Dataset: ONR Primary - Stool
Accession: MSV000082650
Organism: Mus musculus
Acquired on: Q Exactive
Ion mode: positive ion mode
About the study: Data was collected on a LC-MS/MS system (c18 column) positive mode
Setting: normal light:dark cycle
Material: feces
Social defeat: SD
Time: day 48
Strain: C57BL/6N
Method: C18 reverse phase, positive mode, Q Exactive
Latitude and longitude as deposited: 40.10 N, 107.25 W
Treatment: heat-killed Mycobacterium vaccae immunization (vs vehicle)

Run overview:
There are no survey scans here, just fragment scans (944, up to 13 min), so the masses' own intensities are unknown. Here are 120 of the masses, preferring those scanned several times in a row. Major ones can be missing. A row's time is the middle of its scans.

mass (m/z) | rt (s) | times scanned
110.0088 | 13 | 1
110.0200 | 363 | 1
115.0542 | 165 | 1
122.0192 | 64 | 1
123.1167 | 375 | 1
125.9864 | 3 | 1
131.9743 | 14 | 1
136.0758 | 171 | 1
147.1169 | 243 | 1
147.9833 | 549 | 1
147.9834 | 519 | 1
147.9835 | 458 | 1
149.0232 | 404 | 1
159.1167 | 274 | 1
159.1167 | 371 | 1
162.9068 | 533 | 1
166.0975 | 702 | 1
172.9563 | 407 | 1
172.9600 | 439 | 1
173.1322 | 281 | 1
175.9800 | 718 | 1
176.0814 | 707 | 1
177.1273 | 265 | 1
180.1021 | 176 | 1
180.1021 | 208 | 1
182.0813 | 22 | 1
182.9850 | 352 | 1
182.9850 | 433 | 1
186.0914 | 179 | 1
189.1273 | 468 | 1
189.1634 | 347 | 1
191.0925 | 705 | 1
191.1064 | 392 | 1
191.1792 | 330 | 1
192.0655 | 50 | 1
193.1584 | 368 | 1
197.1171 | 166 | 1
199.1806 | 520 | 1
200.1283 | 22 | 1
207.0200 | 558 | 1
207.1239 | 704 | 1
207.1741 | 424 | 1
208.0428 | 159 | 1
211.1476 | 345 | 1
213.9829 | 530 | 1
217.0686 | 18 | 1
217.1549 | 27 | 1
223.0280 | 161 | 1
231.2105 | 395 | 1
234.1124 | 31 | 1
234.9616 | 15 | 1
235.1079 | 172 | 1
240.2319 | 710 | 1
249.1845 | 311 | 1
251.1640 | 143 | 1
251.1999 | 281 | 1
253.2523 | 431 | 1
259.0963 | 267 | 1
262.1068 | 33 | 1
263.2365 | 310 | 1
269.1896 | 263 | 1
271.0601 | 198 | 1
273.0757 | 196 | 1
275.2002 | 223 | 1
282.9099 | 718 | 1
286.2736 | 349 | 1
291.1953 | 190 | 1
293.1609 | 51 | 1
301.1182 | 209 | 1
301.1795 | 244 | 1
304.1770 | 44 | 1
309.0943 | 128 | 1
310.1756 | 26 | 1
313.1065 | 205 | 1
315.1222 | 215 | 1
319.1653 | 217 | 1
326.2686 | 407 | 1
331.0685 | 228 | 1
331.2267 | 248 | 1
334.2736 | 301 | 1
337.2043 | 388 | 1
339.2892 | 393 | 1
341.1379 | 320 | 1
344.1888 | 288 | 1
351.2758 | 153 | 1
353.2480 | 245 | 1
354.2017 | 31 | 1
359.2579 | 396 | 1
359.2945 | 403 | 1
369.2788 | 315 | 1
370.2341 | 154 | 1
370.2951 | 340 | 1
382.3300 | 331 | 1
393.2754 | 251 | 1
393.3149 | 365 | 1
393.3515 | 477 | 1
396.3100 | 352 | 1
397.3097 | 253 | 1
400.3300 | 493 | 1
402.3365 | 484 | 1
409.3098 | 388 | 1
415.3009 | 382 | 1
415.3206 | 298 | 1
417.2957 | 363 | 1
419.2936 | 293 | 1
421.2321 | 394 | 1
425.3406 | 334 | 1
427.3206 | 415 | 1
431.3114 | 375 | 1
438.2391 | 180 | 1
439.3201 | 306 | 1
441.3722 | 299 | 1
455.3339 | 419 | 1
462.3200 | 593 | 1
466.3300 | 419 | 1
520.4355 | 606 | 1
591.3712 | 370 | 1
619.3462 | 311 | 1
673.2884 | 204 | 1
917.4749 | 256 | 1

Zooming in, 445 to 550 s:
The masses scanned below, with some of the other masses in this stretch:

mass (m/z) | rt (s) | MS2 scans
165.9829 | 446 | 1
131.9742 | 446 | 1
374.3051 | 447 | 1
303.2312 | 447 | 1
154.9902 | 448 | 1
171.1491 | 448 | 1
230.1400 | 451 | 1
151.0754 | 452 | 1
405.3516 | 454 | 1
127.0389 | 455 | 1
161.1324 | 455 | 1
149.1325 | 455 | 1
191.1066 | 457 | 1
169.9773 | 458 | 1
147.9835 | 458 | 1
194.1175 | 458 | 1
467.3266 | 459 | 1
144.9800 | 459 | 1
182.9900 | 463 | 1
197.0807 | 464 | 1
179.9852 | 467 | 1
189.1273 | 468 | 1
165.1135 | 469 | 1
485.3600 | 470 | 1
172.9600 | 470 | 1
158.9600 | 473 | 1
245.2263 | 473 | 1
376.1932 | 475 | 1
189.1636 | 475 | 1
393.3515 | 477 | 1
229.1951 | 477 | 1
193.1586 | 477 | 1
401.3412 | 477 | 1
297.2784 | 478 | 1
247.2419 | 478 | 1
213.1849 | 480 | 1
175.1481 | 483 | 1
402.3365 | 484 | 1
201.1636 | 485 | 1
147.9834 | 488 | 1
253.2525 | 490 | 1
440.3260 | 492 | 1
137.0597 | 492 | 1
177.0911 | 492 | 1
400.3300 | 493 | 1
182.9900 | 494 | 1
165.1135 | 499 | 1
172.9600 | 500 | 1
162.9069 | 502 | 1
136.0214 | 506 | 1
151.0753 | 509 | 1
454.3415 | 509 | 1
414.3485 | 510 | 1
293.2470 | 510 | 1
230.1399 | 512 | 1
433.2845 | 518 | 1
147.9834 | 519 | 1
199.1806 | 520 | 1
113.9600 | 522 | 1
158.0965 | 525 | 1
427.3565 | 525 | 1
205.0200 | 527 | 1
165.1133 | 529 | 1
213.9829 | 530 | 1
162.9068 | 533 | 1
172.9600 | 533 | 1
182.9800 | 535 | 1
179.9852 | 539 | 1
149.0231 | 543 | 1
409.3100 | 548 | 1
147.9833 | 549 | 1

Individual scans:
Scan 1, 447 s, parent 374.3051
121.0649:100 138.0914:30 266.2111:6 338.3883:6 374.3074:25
A weak lead: FA 16:1 amide of tyramine, C24H39NO2, [M+H]+.
Assigned peaks:
  374.3074 C24H40NO2+ precursor
  266.2111 C16H28NO2+
  138.0914 C8H12NO+
  121.0649 C8H9O+

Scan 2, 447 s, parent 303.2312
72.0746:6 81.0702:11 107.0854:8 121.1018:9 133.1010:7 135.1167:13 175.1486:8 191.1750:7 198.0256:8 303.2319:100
The ion is C20H31O2+.
Assigned peaks:
  303.2319 C20H31O2+ precursor
  175.1486 C13H19+
  135.1167 C10H15+
  133.1010 C10H13+
  121.1018 C9H13+
  107.0854 C8H11+
  81.0702 C6H9+

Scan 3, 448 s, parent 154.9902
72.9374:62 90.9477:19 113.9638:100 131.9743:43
Likely inorganic or metal-containing ion.

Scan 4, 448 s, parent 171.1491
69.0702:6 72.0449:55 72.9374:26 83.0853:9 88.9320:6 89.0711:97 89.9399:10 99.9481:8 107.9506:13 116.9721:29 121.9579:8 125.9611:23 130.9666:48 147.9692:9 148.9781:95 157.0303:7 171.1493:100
[M+H]+ of C9H18N2O; a weak lead is 3-Cyclohexyl-1,1-dimethylurea, CN(C)C(=O)NC1CCCCC1 or something close to it.

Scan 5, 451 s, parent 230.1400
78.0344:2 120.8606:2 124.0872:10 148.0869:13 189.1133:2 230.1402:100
Ion formula probably C12H16N5+.
Assigned peaks:
  230.1402 C12H16N5+ precursor
  189.1133 C10H13N4+ (C2H3N lost)
  148.0869 C8H10N3+ (C4H6N2 lost)
  124.0872 C6H10N3+
  78.0344 C5H4N+

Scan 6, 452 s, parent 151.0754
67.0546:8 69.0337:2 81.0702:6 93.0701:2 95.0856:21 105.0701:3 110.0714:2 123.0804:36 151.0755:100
The ion is C9H11O2+.
Assigned peaks:
  151.0755 C9H11O2+ precursor
  123.0804 C8H11O+ (CO lost)
  105.0701 C8H9+ (CH2O2 lost)
  95.0856 C7H11+ (C2O2 lost)
  93.0701 C7H9+ (C2H2O2 lost)
  81.0702 C6H9+ (C3H2O2 lost)
  69.0337 C4H5O+ (C5H6O lost)
  67.0546 C5H7+ (C4H4O2 lost)

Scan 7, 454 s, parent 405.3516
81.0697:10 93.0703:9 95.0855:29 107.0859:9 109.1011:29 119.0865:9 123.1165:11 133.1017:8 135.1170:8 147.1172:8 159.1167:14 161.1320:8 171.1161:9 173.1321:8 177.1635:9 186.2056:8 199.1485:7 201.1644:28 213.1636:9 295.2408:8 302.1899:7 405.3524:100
Ion formula probably C30H45+.
Assigned peaks:
  405.3524 C30H45+ precursor
  295.2408 C22H31+
  213.1636 C16H21+
  201.1644 C15H21+
  199.1485 C15H19+
  177.1635 C13H21+
  173.1321 C13H17+
  171.1161 C13H15+
  161.1320 C12H17+
  159.1167 C12H15+
  147.1172 C11H15+
  135.1170 C10H15+
  133.1017 C10H13+
  123.1165 C9H15+
  119.0865 C9H11+
  109.1011 C8H13+
  107.0859 C8H11+
  95.0855 C7H11+
  93.0703 C7H9+
  81.0697 C6H9+

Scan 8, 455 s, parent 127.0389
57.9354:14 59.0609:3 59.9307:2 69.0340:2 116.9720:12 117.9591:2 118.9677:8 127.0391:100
Likely inorganic or metal-containing ion.

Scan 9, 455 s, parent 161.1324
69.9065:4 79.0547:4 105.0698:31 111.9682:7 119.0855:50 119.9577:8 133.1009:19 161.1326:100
The ion is C12H17+.
Assigned peaks:
  161.1326 C12H17+ precursor
  133.1009 C10H13+ (C2H4 lost)
  119.0855 C9H11+ (C3H6 lost)
  105.0698 C8H9+ (C4H8 lost)
  79.0547 C6H7+ (C6H10 lost)

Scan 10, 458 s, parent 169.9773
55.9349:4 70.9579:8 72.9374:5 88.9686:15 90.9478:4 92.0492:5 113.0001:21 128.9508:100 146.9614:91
Likely inorganic or metal-containing ion.

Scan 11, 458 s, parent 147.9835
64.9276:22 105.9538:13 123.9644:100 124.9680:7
Likely inorganic or metal-containing ion.

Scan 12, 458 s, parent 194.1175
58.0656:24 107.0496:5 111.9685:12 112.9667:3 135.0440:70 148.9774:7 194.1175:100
The ion is C11H16NO2+. A better scan would help confirm this.
Ranked candidates for C11H16NO2 [M]+:
  0.47 (4-carboxyphenyl)methyl-trimethylazanium, C[N+](C)(C)Cc1ccc(C(=O)O)cc1
  0.53 none of these
Assigned peaks:
  194.1175 C11H16NO2+ precursor
  135.0440 C8H7O2+ (C3H9N lost)
  107.0496 C7H7O+ (C4H9NO lost)
  58.0656 C3H8N+

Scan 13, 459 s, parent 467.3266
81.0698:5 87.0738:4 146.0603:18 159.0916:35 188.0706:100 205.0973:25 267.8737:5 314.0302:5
A weak lead: FA 18:2 amide of tryptophan, C29H42N2O3, [M+H]+.
Assigned peaks:
  205.0973 C11H13N2O2+
  188.0706 C11H10NO2+
  159.0916 C10H11N2+
  146.0603 C9H8NO+
  81.0698 C6H9+

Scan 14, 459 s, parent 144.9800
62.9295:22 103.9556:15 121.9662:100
Likely inorganic or metal-containing ion. A better scan would help confirm this.

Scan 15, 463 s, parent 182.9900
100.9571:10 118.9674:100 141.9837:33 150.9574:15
Likely inorganic or metal-containing ion.

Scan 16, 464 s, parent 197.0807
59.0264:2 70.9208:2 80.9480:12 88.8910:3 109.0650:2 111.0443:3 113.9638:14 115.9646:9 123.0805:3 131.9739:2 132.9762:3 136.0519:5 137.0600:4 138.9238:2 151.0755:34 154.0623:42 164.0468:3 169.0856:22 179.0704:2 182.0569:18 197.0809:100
C10H13O4+; most likely C10H12O4 as [M+H]+. No structure assigned.
Ranked candidates for C10H12O4 [M+H]+:
  0.07 2,6-dimethoxy-3,5-dimethylcyclohexa-2,5-diene-1,4-dione, COC1=C(C)C(=O)C(C)=C(OC)C1=O
  0.05 Aurantiogliocladin, COC1=C(OC)C(=O)C(C)=C(C)C1=O
  0.04 4,5-dimethoxy-3,6-dimethylcyclohexa-3,5-diene-1,2-dione, COC1=C(C)C(=O)C(=O)C(C)=C1OC
  0.84 none of these
Assigned peaks:
  197.0809 C10H13O4+ precursor
  182.0569 C9H10O4+•
  179.0704 C10H11O3+ (H2O lost)
  169.0856 C9H13O3+ (CO lost)
  154.0623 C8H10O3+•
  151.0755 C9H11O2+ (CH2O2 lost)
  137.0600 C8H9O2+ (C2H4O2 lost)
  136.0519 C8H8O2+•
  123.0805 C8H11O+ (C2H2O3 lost)
  111.0443 C6H7O2+ (C4H6O2 lost)
  109.0650 C7H9O+ (C3H4O3 lost)

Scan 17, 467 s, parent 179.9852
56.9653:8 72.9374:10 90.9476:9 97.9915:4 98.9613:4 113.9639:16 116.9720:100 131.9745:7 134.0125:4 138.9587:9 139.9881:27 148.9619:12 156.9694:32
Reads as iron adduct ion (FeC5H6N3O+).

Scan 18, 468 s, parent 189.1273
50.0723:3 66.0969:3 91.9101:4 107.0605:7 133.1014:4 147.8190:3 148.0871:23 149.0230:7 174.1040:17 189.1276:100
The ion is C13H17O+. A better scan would help confirm this.

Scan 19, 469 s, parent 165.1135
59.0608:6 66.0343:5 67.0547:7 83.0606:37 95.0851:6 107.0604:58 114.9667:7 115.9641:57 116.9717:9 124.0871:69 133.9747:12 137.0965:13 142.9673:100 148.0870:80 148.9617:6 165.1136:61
Ion formula probably C8H13N4+.
Assigned peaks:
  165.1136 C8H13N4+ precursor
  148.0870 C8H10N3+ (NH3 lost)
  124.0871 C6H10N3+ (C2H3N lost)
  107.0604 C6H7N2+ (C2H6N2 lost)
  83.0606 C4H7N2+ (C4H6N2 lost)
  67.0547 C5H7+ (C3H6N4 lost)
  66.0343 C4H4N+ (C4H9N3 lost)
  59.0608 C2H7N2+

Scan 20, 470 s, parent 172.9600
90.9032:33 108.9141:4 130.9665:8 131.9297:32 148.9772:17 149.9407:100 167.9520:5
Likely inorganic or metal-containing ion.

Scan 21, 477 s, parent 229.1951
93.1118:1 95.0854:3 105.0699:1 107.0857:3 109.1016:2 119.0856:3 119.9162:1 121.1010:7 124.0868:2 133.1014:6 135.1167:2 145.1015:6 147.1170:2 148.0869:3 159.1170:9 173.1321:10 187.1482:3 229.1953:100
The ion is C17H25+.
Assigned peaks:
  229.1953 C17H25+ precursor
  187.1482 C14H19+ (C3H6 lost)
  173.1321 C13H17+ (C4H8 lost)
  159.1170 C12H15+ (C5H10 lost)
  147.1170 C11H15+ (C6H10 lost)
  145.1015 C11H13+ (C6H12 lost)
  135.1167 C10H15+ (C7H10 lost)
  133.1014 C10H13+ (C7H12 lost)
  121.1010 C9H13+
  119.0856 C9H11+
  109.1016 C8H13+
  107.0857 C8H11+
  105.0699 C8H9+
  95.0854 C7H11+

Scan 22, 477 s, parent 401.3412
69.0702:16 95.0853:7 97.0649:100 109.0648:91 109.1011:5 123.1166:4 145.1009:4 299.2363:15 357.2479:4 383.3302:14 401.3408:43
The ion is C27H45O2+.
Assigned peaks:
  401.3408 C27H45O2+ precursor
  383.3302 C27H43O+ (H2O lost)
  299.2363 C21H31O+
  145.1009 C11H13+
  123.1166 C9H15+
  109.1011 C8H13+
  109.0648 C7H9O+
  97.0649 C6H9O+
  95.0853 C7H11+
  69.0702 C5H9+

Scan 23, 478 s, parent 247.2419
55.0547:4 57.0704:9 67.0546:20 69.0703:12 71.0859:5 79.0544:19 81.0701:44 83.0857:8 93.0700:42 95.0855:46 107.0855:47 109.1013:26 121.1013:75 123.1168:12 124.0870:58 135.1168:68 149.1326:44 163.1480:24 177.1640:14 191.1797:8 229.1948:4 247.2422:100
The ion is C18H31+.
Assigned peaks:
  247.2422 C18H31+ precursor
  191.1797 C14H23+ (C4H8 lost)
  177.1640 C13H21+ (C5H10 lost)
  163.1480 C12H19+ (C6H12 lost)
  149.1326 C11H17+ (C7H14 lost)
  135.1168 C10H15+
  123.1168 C9H15+
  121.1013 C9H13+
  109.1013 C8H13+
  107.0855 C8H11+
  95.0855 C7H11+
  93.0700 C7H9+
  83.0857 C6H11+
  81.0701 C6H9+
  79.0544 C6H7+
  71.0859 C5H11+
  69.0703 C5H9+
  67.0546 C5H7+
  57.0704 C4H9+
  55.0547 C4H7+

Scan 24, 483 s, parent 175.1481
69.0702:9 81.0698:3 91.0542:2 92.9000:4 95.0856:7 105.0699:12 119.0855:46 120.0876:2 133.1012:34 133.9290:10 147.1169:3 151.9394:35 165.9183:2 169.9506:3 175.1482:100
The ion is C13H19+.
Assigned peaks:
  175.1482 C13H19+ precursor
  147.1169 C11H15+ (C2H4 lost)
  133.1012 C10H13+ (C3H6 lost)
  119.0855 C9H11+ (C4H8 lost)
  105.0699 C8H9+ (C5H10 lost)
  95.0856 C7H11+ (C6H8 lost)
  91.0542 C7H7+ (C6H12 lost)
  81.0698 C6H9+ (C7H10 lost)
  69.0702 C5H9+

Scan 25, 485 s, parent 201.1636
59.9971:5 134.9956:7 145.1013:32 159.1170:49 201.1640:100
The ion is C15H21+.
Assigned peaks:
  201.1640 C15H21+ precursor
  159.1170 C12H15+ (C3H6 lost)
  145.1013 C11H13+ (C4H8 lost)

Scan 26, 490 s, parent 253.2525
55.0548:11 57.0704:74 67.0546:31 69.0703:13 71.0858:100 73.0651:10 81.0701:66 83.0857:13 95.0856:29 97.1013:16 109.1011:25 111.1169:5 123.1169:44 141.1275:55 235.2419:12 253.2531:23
The ion is C17H33O+.
Assigned peaks:
  253.2531 C17H33O+ precursor
  235.2419 C17H31+ (H2O lost)
  141.1275 C9H17O+
  123.1169 C9H15+
  111.1169 C8H15+
  109.1011 C8H13+
  97.1013 C7H13+
  95.0856 C7H11+
  83.0857 C6H11+
  81.0701 C6H9+
  73.0651 C4H9O+
  71.0858 C5H11+
  69.0703 C5H9+
  67.0546 C5H7+
  57.0704 C4H9+
  55.0548 C4H7+

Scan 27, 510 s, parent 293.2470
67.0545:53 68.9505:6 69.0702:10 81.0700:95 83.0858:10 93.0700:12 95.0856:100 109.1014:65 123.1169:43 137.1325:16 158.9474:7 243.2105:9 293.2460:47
The ion is C19H33O2+.
Assigned peaks:
  293.2460 C19H33O2+ precursor
  243.2105 C18H27+
  137.1325 C10H17+
  123.1169 C9H15+
  109.1014 C8H13+
  95.0856 C7H11+
  93.0700 C7H9+
  83.0858 C6H11+
  81.0700 C6H9+
  69.0702 C5H9+
  67.0545 C5H7+

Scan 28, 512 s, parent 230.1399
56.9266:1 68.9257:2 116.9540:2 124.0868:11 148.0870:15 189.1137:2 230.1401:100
The ion is C12H16N5+.
Assigned peaks:
  230.1401 C12H16N5+ precursor
  189.1137 C10H13N4+ (C2H3N lost)
  148.0870 C8H10N3+ (C4H6N2 lost)
  124.0868 C6H10N3+

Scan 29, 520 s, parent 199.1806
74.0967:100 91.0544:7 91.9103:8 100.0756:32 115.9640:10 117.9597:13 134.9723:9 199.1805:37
C11H23N2O+; most likely C11H22N2O as [M+H]+. No structure assigned.
Ranked candidates for C11H22N2O [M+H]+:
  0.27 3-cyclohexyl-1,1-diethylurea, CCN(CC)C(=O)NC1CCCCC1
  0.73 none of these
Assigned peaks:
  199.1805 C11H23N2O+ precursor
  100.0756 C5H10NO+ (C6H13N lost)
  91.0544 C7H7+
  74.0967 C4H12N+

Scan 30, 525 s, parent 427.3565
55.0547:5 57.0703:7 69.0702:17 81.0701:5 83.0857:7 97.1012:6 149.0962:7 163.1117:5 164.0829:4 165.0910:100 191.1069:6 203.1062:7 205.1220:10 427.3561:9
The ion is C29H47O2+. Likely class: Prenol lipids.
Assigned peaks:
  427.3561 C29H47O2+ precursor
  205.1220 C13H17O2+
  203.1062 C13H15O2+
  191.1069 C12H15O2+
  165.0910 C10H13O2+
  163.1117 C11H15O+
  149.0962 C10H13O+
  97.1012 C7H13+
  83.0857 C6H11+
  81.0701 C6H9+
  69.0702 C5H9+
  57.0703 C4H9+
  55.0547 C4H7+

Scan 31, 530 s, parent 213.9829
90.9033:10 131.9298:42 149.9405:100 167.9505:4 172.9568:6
Likely inorganic or metal-containing ion.

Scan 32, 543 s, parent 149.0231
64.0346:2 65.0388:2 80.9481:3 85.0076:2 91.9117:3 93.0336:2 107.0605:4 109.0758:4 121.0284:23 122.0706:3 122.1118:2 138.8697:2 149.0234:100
The ion is C8H5O3+.
Assigned peaks:
  149.0234 C8H5O3+ precursor
  121.0284 C7H5O2+ (CO lost)
  93.0336 C6H5O+ (C2O2 lost)
  65.0388 C5H5+ (C3O3 lost)

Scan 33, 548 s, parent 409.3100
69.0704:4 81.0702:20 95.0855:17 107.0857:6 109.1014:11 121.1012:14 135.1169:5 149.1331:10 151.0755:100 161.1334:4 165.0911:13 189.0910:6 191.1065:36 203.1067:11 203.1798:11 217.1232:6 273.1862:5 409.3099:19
The ion is C28H41O2+.
Ranked candidates for C28H42O3 [M+H-H2O]+:
  0.13 13'-Hydroxy-gamma-tocotrienol, CC(=CCCC(C)=CCCC(C)=CCCC1(C)CCc2cc(O)c(C)c(C)c2O1)CO
  0.87 none of these
Assigned peaks:
  409.3099 C28H41O2+ precursor
  273.1862 C18H25O2+
  217.1232 C14H17O2+
  203.1798 C15H23+
  203.1067 C13H15O2+
  191.1065 C12H15O2+
  189.0910 C12H13O2+
  165.0911 C10H13O2+
  161.1334 C12H17+
  151.0755 C9H11O2+
  149.1331 C11H17+
  135.1169 C10H15+
  121.1012 C9H13+
  109.1014 C8H13+
  107.0857 C8H11+
  95.0855 C7H11+
  81.0702 C6H9+
  69.0704 C5H9+

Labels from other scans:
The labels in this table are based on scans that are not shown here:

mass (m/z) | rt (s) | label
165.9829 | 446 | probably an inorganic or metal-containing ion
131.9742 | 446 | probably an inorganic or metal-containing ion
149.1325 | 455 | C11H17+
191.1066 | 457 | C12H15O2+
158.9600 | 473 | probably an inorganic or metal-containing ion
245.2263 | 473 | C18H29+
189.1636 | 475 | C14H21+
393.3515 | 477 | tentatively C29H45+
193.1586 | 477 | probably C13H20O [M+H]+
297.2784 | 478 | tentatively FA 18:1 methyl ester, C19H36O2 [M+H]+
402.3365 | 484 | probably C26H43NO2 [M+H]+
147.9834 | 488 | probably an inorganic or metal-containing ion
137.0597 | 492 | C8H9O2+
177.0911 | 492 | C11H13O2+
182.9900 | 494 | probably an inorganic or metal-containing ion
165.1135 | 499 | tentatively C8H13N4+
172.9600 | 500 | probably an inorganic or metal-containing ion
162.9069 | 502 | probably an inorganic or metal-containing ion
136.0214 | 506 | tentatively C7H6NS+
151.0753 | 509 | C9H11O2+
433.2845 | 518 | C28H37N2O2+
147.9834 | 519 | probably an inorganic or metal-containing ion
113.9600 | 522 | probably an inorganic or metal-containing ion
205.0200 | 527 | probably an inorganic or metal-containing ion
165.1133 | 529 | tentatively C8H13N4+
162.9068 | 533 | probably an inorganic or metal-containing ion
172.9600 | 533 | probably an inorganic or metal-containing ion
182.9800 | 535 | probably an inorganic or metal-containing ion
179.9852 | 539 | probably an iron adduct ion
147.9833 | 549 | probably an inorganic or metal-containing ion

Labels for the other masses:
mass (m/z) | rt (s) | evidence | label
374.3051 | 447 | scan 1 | tentatively FA 16:1 amide of tyramine, C24H39NO2 [M+H]+
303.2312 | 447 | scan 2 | C20H31O2+
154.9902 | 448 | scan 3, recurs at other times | probably an inorganic or metal-containing ion (perhaps background, or a peak's tail)
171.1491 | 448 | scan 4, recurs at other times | tentatively 3-Cyclohexyl-1,1-dimethylurea or an isomer, C9H18N2O [M+H]+ (perhaps background, or a peak's tail)
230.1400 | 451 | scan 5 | tentatively C12H16N5+
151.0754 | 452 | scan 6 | C9H11O2+
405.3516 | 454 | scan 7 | tentatively C30H45+
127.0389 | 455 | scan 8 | probably an inorganic or metal-containing ion
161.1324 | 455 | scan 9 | C12H17+
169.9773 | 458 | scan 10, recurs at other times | probably an inorganic or metal-containing ion (perhaps background, or a peak's tail)
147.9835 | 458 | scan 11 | probably an inorganic or metal-containing ion
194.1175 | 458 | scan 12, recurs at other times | probably C11H16NO2+ (perhaps background, or a peak's tail)
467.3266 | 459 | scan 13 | tentatively FA 18:2 amide of tryptophan, C29H42N2O3 [M+H]+
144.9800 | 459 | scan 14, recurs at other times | probably an inorganic or metal-containing ion (perhaps background, or a peak's tail)
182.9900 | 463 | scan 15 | probably an inorganic or metal-containing ion
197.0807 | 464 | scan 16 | probably C10H12O4 [M+H]+
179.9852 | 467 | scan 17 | probably an iron adduct ion
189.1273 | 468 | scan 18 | probably C13H17O+
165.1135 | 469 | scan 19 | tentatively C8H13N4+
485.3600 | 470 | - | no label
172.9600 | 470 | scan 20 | probably an inorganic or metal-containing ion
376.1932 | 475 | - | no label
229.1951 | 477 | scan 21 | C17H25+
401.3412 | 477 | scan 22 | C27H45O2+
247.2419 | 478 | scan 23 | C18H31+
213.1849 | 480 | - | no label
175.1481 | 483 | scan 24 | C13H19+
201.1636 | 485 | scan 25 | C15H21+
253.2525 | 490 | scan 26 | C17H33O+
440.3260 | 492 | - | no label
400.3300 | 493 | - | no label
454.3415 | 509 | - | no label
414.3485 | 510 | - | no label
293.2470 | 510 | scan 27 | C19H33O2+
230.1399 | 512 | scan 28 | C12H16N5+
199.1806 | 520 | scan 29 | probably C11H22N2O [M+H]+
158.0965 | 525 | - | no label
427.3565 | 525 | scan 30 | C29H47O2+
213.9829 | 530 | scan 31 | probably an inorganic or metal-containing ion
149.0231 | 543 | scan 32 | C8H5O3+
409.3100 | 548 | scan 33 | C28H41O2+